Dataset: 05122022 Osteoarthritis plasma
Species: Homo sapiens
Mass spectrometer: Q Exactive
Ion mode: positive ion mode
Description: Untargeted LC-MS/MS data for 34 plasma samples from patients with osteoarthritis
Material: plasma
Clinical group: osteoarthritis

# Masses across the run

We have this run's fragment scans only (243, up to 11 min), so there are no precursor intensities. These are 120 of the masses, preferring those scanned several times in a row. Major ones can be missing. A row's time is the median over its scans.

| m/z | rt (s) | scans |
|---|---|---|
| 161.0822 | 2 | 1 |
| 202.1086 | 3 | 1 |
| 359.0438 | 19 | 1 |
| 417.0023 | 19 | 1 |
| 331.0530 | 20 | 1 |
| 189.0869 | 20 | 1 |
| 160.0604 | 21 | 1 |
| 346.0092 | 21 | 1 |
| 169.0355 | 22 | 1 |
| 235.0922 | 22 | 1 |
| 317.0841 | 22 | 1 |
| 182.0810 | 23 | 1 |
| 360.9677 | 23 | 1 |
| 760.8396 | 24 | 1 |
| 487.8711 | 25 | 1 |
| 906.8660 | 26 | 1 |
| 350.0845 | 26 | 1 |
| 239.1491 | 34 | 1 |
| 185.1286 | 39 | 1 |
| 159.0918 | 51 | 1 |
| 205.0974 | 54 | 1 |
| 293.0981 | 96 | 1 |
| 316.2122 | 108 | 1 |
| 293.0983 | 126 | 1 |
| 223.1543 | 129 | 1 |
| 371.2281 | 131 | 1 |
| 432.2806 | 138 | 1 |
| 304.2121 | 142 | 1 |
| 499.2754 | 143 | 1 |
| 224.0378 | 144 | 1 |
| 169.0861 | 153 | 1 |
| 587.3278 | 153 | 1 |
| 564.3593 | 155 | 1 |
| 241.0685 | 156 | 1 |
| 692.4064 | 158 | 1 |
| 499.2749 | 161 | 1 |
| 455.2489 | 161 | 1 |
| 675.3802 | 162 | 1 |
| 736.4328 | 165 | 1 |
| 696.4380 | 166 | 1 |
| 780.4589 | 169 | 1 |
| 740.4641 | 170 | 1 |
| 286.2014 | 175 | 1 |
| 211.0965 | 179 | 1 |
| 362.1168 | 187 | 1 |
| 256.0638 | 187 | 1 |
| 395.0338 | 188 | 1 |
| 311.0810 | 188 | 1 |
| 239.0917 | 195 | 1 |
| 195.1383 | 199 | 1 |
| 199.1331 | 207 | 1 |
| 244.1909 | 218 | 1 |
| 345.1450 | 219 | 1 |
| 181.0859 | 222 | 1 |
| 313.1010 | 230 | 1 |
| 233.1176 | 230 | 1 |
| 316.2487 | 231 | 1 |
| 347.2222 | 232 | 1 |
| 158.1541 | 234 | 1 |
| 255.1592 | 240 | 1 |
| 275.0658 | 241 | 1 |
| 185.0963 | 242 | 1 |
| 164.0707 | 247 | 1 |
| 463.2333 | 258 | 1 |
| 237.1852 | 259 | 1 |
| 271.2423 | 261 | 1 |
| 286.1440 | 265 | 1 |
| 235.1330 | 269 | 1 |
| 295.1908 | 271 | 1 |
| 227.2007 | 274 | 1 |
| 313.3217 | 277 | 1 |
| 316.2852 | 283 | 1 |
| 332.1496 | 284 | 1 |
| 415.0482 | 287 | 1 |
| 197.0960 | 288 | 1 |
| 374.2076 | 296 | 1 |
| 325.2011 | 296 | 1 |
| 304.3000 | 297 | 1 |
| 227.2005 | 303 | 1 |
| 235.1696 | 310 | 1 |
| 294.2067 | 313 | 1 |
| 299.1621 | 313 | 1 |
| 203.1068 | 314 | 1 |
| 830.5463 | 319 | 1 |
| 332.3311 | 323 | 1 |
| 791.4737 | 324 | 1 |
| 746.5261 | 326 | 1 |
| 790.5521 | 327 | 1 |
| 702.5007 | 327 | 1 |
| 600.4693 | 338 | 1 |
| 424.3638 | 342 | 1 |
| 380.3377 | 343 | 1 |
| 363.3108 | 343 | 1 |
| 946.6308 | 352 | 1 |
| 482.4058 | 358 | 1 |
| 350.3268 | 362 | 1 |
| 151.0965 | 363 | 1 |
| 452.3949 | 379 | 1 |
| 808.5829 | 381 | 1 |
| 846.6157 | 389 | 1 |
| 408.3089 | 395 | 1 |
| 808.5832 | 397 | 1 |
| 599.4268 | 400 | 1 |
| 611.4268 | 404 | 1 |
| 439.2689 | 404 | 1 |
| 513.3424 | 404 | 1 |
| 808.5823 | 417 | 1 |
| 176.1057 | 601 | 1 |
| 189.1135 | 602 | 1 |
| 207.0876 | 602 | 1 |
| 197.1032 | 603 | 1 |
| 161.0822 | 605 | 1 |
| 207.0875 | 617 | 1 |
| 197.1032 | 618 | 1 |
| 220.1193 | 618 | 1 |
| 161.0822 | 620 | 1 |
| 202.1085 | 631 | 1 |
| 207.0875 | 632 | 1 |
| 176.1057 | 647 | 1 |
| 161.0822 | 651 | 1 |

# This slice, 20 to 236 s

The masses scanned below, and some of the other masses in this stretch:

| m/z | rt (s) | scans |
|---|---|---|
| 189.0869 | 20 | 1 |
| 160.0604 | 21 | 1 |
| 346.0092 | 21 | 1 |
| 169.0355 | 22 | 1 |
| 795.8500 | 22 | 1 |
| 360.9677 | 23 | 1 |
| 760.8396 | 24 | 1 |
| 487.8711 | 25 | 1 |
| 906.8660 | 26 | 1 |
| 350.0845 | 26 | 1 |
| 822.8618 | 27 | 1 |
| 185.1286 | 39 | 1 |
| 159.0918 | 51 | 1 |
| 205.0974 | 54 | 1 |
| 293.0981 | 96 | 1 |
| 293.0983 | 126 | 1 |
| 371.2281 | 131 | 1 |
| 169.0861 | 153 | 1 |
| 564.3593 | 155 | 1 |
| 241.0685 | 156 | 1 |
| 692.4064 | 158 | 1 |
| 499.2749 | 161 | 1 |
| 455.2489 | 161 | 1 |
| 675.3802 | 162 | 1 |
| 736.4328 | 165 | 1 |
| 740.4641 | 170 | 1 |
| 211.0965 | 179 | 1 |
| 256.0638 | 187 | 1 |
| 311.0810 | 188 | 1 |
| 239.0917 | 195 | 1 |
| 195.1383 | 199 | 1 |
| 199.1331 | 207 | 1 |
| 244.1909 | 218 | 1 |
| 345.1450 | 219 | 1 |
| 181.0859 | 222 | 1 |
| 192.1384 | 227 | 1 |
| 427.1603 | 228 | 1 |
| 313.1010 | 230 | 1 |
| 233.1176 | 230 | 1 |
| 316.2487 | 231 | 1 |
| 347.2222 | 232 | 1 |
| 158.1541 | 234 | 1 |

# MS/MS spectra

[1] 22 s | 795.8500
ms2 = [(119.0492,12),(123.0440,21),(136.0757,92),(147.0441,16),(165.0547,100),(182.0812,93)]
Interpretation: Low-mass fragments fit 136.0757 C8H10NO+, 123.0440 C7H7O2+. Possible markers: 136.0757 (tyrosine immonium).

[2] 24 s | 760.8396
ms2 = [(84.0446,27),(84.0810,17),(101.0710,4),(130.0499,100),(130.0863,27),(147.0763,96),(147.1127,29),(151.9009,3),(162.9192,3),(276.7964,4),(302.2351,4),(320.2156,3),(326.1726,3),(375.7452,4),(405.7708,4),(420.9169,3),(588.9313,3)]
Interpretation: Low-mass fragments fit 147.1127 C6H15N2O2+, 147.0763 C5H11N2O3+, 130.0863 C6H12NO2+, 130.0499 C5H8NO3+, 84.0810 C5H10N+, 84.0446 C4H6NO+. Possible markers: 84.0810 (lysine or pipecolate immonium), 84.0446 (glutamate or glutamine fragment).

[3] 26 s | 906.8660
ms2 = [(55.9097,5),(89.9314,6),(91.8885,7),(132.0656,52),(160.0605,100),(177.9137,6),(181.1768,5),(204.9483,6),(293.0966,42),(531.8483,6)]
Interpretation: Low-mass fragments fit 160.0605 C6H10NO4+, 132.0656 C5H10NO3+.

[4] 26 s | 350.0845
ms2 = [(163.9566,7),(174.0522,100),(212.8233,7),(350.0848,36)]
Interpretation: [M+Na]+ of C14H17NO8; a weak lead is Acetaminophen glucuronide, CC(=O)Nc1ccc(OC2OC(C(=O)O)C(O)C(O)C2O)cc1 or something close to it. Confidence 0.57.
Peaks:
350.0848 C14H17NNaO8+ (precursor)
174.0522 C8H9NNaO2+

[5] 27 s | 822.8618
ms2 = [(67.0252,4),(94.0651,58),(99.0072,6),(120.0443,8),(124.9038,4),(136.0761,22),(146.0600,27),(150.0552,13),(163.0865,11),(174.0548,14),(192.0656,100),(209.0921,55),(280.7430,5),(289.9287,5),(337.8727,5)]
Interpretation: Low-mass fragments fit 136.0761 C8H10NO+, 94.0651 C6H8N+. Possible markers: 136.0761 (tyrosine immonium).

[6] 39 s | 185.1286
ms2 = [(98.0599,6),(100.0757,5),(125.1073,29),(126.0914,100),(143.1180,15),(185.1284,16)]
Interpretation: Likely N-[3-(2-oxopyrrolidin-1-yl)propyl]acetamide, CC(=O)NCCCN1CCCC1=O (C9H16N2O2, [M+H]+). Confidence 0.76.
Peaks:
185.1284 C9H17N2O2+ (precursor)
143.1180 C7H15N2O+ (C2H2O lost)
126.0914 C7H12NO+ (piece *CCCN1CCCC1=O)
125.1073 C7H13N2+ (C2H4O2 lost)
100.0757 C5H10NO+ (C4H7NO lost)
98.0599 C5H8NO+ (C4H9NO lost)
Structure candidates for C9H16N2O2 [M+H]+, most likely first:
N-[3-(2-oxopyrrolidin-1-yl)propyl]acetamide, CC(=O)NCCCN1CCCC1=O (0.76)
none of these (0.24)

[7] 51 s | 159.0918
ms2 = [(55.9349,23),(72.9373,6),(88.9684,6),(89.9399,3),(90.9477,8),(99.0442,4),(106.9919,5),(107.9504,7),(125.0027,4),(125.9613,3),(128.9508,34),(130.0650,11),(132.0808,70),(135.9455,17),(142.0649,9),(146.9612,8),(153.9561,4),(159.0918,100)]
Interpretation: Ion formula C10H11N2+; adduct and structure open.

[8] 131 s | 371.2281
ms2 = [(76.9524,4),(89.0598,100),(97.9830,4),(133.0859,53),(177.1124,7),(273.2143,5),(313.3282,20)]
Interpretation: Likely Octaethylene glycol, OCCOCCOCCOCCOCCOCCOCCOCCO (C16H34O9, [M+H]+). Confidence 0.90. Likely class: Organooxygen compounds.
Peaks:
177.1124 C8H17O4+ (piece *CCOCCOCCOCCO)
133.0859 C6H13O3+ (piece *CCOCCOCCO)
89.0598 C4H9O2+ (piece *CCOCCO)
Structure candidates for C16H34O9 [M+H]+, most likely first:
Octaethylene glycol, OCCOCCOCCOCCOCCOCCOCCOCCO (0.90)
none of these (0.10)

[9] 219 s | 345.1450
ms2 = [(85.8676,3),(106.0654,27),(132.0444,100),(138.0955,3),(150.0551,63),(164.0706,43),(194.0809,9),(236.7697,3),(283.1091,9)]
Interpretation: Likely formula C18H20N2O5 ([M+H]+, ion C18H21N2O5+). Confidence 0.98.
Peaks:
194.0809 C10H12NO3+
164.0706 C9H10NO2+
150.0551 C8H8NO2+
132.0444 C8H6NO+
106.0654 C7H8N+
Structure candidates for C18H20N2O5 [M+H]+, most likely first:
COC(=O)Nc1ccc(Cc2ccc(NC(=O)OCCO)cc2)cc1 (in silico) (0.19)
none of these (0.81)

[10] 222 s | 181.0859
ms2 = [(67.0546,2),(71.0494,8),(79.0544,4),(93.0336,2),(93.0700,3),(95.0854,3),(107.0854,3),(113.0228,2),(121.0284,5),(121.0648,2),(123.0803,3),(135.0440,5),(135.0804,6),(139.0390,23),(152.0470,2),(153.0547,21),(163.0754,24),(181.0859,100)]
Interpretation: Likely formula C10H12O3 ([M+H]+, ion C10H13O3+). Confidence 0.81.
Peaks:
181.0859 C10H13O3+ (precursor)
163.0754 C10H11O2+ (H2O lost)
153.0547 C8H9O3+ (C2H4 lost)
139.0390 C7H7O3+ (C3H6 lost)
135.0804 C9H11O+ (CH2O2 lost)
135.0440 C8H7O2+ (C2H6O lost)
123.0803 C8H11O+ (C2H2O2 lost)
121.0648 C8H9O+ (C2H4O2 lost)
121.0284 C7H5O2+ (C3H8O lost)
113.0228 C5H5O3+ (C5H8 lost)
107.0854 C8H11+ (C2H2O3 lost)
95.0854 C7H11+ (C3H2O3 lost)
93.0700 C7H9+ (C3H4O3 lost)
93.0336 C6H5O+ (C4H8O2 lost)
79.0544 C6H7+
71.0494 C4H7O+
67.0546 C5H7+
Structure candidates for C10H12O3 [M+H]+, most likely first:
1-(2,4-Dihydroxyphenyl)-1-butanone, CCCC(=O)c1ccc(O)cc1O (0.07)
4-hydroxy-6-[(E)-pent-1-enyl]pyran-2-one, CCCC=Cc1cc(O)cc(=O)o1 (0.05)
none of these (0.88)

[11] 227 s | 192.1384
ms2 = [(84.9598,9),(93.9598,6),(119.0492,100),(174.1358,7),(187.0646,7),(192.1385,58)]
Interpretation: Ion formula C12H18NO+; adduct and structure open. Confidence 1.00. Likely class: Benzene and substituted derivatives.
Peaks:
192.1385 C12H18NO+ (precursor)
119.0492 C8H7O+ (C4H11N lost)

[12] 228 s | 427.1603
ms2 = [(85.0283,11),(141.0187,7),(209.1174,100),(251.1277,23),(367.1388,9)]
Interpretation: Ion formula C20H27O10+; adduct and structure open. Confidence 0.98.
Peaks:
367.1388 C18H23O8+ (C2H4O2 lost)
251.1277 C14H19O4+
209.1174 C12H17O3+
141.0187 C6H5O4+
85.0283 C4H5O2+

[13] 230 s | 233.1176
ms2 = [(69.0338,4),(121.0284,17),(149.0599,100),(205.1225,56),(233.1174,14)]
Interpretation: Ion formula C14H17O3+; adduct and structure open. Confidence 1.00. Likely class: Organooxygen compounds.
Peaks:
233.1174 C14H17O3+ (precursor)
205.1225 C13H17O2+ (CO lost)
149.0599 C9H9O2+ (C5H8O lost)
121.0284 C7H5O2+
69.0338 C4H5O+

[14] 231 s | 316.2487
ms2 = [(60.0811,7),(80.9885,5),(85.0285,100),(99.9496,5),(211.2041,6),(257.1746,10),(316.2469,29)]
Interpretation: Fragments are those of a acylcarnitine. Mass fits CAR 10:0, C17H33NO4, as [M+H]+.
Peaks:
316.2469 C17H34NO4+ (precursor)
257.1746 C14H25O4+ (C3H9N lost)
85.0285 C4H5O2+
60.0811 C3H10N+

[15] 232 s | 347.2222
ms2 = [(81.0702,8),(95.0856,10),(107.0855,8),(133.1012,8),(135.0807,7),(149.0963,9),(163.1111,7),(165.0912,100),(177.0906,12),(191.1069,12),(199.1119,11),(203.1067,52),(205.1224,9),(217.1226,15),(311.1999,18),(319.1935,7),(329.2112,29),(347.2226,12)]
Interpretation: Ion formula C21H31O4+; adduct and structure open. Confidence 1.00.
Peaks:
347.2226 C21H31O4+ (precursor)
329.2112 C21H29O3+ (H2O lost)
311.1999 C21H27O2+ (2 H2O lost)
217.1226 C14H17O2+
205.1224 C13H17O2+
203.1067 C13H15O2+
199.1119 C14H15O+
191.1069 C12H15O2+
177.0906 C11H13O2+
165.0912 C10H13O2+
163.1111 C11H15O+
149.0963 C10H13O+
135.0807 C9H11O+
133.1012 C10H13+
107.0855 C8H11+
95.0856 C7H11+
81.0702 C6H9+

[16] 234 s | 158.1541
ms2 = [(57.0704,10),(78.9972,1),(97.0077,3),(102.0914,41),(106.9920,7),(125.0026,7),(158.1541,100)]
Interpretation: Likely formula C9H19NO ([M+H]+, ion C9H20NO+). Confidence 0.95.
Peaks:
158.1541 C9H20NO+ (precursor)
102.0914 C5H12NO+ (C4H8 lost)
57.0704 C4H9+

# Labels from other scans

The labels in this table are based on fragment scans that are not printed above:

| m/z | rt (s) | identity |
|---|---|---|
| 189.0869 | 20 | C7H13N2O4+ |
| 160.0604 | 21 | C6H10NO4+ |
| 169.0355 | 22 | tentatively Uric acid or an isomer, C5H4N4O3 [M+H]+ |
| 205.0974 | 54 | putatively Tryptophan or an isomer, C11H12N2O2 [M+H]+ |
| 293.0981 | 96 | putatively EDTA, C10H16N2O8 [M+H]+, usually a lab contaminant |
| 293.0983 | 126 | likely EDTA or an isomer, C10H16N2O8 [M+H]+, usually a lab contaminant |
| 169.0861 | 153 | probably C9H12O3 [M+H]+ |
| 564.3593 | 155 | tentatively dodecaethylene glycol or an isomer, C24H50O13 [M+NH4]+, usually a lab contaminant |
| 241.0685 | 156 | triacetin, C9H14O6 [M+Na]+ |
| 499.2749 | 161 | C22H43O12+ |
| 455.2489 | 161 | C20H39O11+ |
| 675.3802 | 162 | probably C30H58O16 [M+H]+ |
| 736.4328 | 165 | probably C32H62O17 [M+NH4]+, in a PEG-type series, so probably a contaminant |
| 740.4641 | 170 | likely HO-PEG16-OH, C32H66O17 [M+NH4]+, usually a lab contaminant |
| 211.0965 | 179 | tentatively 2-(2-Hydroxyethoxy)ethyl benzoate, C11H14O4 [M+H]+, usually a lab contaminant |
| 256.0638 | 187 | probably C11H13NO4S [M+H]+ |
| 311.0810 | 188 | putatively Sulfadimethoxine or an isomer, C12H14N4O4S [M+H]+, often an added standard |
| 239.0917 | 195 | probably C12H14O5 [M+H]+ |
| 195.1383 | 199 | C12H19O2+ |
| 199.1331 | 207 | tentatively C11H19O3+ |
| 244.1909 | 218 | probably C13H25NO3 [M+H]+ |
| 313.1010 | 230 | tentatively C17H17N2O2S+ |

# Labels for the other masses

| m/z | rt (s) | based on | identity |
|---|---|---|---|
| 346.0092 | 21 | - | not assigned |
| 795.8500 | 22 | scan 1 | not assigned |
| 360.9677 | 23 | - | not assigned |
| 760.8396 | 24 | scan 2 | not assigned |
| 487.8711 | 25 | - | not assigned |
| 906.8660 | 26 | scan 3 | not assigned |
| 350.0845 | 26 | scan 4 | tentatively Acetaminophen glucuronide or an isomer, C14H17NO8 [M+Na]+ |
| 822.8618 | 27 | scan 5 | not assigned |
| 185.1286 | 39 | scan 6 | likely N-[3-(2-oxopyrrolidin-1-yl)propyl]acetamide, C9H16N2O2 [M+H]+ |
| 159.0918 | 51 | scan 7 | probably C10H11N2+ |
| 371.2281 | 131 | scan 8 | likely Octaethylene glycol, C16H34O9 [M+H]+, usually a lab contaminant |
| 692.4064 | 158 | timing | probably [M+NH4]+ of the molecule that gives 675.3802 (C30H58O16) |
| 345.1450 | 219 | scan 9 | probably C18H20N2O5 [M+H]+ |
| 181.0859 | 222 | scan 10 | probably C10H12O3 [M+H]+ |
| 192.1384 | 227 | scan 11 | C12H18NO+ |
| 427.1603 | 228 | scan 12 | C20H27O10+ |
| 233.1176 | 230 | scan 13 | C14H17O3+ |
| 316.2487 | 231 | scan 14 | CAR 10:0, C17H33NO4 [M+H]+ |
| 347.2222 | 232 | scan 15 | C21H31O4+ |
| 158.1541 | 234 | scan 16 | probably C9H19NO [M+H]+ |

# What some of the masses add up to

- At 162 s, 2 masses probably come from one molecule, C30H58O16: 675.3802 [M+H]+ and 692.4064 [M+NH4]+.